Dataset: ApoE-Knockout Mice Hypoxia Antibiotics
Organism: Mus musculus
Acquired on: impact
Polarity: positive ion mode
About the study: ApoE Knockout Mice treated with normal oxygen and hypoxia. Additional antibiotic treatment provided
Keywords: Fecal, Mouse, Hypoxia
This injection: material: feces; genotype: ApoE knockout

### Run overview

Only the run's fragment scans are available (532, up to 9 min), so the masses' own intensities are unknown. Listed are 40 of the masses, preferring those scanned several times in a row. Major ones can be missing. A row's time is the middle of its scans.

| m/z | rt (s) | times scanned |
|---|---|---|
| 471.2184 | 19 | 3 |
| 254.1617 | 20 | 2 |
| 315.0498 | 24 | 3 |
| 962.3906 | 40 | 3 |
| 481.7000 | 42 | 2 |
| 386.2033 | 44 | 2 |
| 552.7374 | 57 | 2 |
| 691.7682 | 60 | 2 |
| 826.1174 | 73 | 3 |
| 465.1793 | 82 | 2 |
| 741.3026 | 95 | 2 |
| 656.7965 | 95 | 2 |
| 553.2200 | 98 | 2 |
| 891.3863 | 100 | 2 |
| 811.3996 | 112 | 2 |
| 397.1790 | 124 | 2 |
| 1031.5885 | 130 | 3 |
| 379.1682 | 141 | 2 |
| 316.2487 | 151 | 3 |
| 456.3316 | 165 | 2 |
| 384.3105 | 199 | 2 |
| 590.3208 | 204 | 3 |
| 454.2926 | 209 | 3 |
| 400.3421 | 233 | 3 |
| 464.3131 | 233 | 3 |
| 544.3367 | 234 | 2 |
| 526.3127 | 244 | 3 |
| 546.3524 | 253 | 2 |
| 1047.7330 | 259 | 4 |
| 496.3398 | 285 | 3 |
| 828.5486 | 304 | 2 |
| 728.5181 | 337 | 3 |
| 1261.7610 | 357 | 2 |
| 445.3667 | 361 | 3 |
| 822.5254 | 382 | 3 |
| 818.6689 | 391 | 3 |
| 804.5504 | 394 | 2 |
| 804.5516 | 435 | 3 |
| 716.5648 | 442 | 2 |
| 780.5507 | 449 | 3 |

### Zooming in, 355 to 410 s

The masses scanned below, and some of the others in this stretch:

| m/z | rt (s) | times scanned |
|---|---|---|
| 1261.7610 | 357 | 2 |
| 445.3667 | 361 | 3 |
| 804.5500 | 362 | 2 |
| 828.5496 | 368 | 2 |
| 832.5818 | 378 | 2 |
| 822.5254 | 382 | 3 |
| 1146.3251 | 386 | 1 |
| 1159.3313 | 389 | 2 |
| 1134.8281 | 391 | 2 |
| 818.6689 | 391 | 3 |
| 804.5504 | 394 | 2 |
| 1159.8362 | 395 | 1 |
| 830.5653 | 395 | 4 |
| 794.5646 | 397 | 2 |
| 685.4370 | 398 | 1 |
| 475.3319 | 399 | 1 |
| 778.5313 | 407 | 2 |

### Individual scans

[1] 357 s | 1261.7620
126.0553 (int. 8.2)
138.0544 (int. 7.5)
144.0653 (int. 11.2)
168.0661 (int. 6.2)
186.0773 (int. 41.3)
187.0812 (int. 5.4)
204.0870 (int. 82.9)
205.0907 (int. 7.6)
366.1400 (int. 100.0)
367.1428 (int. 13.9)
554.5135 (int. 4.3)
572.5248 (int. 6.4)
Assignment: Fragments with one fitting formula: 168.0661 C8H10NO3+, 144.0653 C6H10NO3+, 126.0553 C6H8NO2+. Formula: undetermined. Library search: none.

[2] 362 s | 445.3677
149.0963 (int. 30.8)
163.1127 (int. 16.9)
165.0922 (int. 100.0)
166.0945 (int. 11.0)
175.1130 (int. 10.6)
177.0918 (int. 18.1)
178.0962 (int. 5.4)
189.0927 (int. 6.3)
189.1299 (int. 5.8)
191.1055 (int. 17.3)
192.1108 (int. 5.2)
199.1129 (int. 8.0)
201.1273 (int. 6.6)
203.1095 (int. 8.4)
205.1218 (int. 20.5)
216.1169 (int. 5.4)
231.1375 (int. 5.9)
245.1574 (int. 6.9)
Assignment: Ion formula C29H49O3+; adduct and structure open. This scan alone may not settle the call.

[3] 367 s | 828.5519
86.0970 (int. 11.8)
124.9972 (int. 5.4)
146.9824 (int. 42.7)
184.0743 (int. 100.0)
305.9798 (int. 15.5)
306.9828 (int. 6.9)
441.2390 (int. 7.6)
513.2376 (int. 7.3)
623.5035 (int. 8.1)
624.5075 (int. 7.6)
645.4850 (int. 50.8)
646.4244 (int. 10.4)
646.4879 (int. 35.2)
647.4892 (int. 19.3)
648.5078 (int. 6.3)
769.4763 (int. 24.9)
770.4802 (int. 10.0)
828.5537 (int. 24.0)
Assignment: Ion formula probably C46H80NNaO8P+. Confidence 0.89.
Peak assignments: 86.0970 C5H12N+; 146.9824 C2H5NaO4P+; 513.2376 C27H39NaO6P+; 624.5075 C35H72NNaO4P+; 648.5078 C37H72NNaO4P+; 769.4763 C43H71NaO8P+; 828.5537 C46H80NNaO8P+ (precursor)

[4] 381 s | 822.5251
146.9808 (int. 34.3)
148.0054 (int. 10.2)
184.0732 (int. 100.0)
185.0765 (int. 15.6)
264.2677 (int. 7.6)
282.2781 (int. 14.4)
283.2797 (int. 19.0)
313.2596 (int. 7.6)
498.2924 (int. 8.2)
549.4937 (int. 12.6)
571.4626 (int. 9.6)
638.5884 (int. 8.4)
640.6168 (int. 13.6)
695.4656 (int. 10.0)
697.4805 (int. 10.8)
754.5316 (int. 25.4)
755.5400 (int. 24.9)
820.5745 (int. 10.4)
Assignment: Tentatively the lipid PS 39:6 (C45H76NO10P, [M+H]+). Confidence 0.59.
Peak assignments: 146.9808 C3HNO6+•; 184.0732 C5H15NO4P+; 264.2677 C18H34N+; 282.2781 C18H36NO+; 549.4937 C38H63NO+•; 638.5884 C43H76NO2+; 695.4656 C39H68O8P+; 697.4805 C39H70O8P+

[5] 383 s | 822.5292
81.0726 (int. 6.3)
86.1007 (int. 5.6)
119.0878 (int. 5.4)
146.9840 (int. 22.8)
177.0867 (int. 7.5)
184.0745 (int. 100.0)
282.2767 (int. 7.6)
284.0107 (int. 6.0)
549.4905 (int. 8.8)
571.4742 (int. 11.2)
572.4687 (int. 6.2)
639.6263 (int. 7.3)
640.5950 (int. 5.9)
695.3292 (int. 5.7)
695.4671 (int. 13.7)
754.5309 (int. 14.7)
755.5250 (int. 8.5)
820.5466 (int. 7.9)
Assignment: C45H77NO10P+; most likely C45H76NO10P as [M+H]+. No structure assigned. Confidence 0.76. Likely class: Glycerophospholipids.
Peak assignments: 146.9840 C4H4O4P+; 184.0745 C5H15NO4P+; 571.4742 C37H63O4+; 572.4687 C36H62NO4+; 695.4671 C39H68O8P+; 755.5250 C42H76O9P+

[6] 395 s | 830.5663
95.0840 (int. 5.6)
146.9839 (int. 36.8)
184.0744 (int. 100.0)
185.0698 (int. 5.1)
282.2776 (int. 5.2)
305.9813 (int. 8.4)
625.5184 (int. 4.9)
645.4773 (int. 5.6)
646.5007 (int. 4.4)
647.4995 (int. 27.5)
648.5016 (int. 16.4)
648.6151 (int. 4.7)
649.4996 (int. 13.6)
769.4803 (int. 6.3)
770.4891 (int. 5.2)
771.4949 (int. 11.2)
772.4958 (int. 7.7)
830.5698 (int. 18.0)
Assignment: Ion formula probably C46H82NNaO8P+. Confidence 0.76. Likely class: Glycerophospholipids.
Peak assignments: 146.9839 C4H4O4P+; 771.4949 C43H73NaO8P+; 830.5698 C46H82NNaO8P+ (precursor)

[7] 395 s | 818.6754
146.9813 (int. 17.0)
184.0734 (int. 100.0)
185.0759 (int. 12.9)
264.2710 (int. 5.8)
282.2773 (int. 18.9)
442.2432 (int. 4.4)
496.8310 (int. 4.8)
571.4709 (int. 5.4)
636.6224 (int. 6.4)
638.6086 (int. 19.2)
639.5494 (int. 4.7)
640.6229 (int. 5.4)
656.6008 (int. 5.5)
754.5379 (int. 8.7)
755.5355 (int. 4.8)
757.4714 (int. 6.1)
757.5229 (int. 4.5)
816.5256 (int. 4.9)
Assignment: Tentatively the lipid SM 40:2;O3 (C45H89N2O7P, [M+NH4]+). Confidence 0.56.
Peak assignments: 184.0734 C5H15NO4P+; 639.5494 C39H76O4P+; 640.6229 C40H82NO4+

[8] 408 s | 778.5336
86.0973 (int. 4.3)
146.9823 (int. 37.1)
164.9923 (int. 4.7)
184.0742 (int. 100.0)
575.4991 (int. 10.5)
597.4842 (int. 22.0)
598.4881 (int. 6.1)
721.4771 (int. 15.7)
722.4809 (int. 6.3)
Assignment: Ion formula probably C42H78NNaO8P+. Confidence 0.59. Likely class: Glycerophospholipids.
Peak assignments: 86.0973 C5H12N+; 146.9823 C2H5NaO4P+; 164.9923 C2H7NaO5P+; 721.4771 C39H71NaO8P+

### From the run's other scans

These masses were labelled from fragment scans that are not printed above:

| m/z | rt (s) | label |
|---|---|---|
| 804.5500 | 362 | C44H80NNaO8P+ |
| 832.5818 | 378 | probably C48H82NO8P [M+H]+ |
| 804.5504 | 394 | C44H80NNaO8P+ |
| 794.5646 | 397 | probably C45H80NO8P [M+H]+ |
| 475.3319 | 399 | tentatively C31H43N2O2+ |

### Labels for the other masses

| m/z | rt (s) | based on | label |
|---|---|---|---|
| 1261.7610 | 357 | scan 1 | unlabelled |
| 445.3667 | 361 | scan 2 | probably C29H49O3+ |
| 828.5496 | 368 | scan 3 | tentatively C46H80NNaO8P+ |
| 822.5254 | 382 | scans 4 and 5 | tentatively PS 39:6, C45H76NO10P [M+H]+ |
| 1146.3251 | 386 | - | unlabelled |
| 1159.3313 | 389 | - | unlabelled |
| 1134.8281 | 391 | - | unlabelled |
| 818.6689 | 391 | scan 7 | tentatively SM 40:2;O3, C45H89N2O7P [M+NH4]+ |
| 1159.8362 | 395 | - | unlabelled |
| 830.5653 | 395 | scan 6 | tentatively C46H82NNaO8P+ |
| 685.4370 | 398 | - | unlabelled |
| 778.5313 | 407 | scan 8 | tentatively C42H78NNaO8P+ |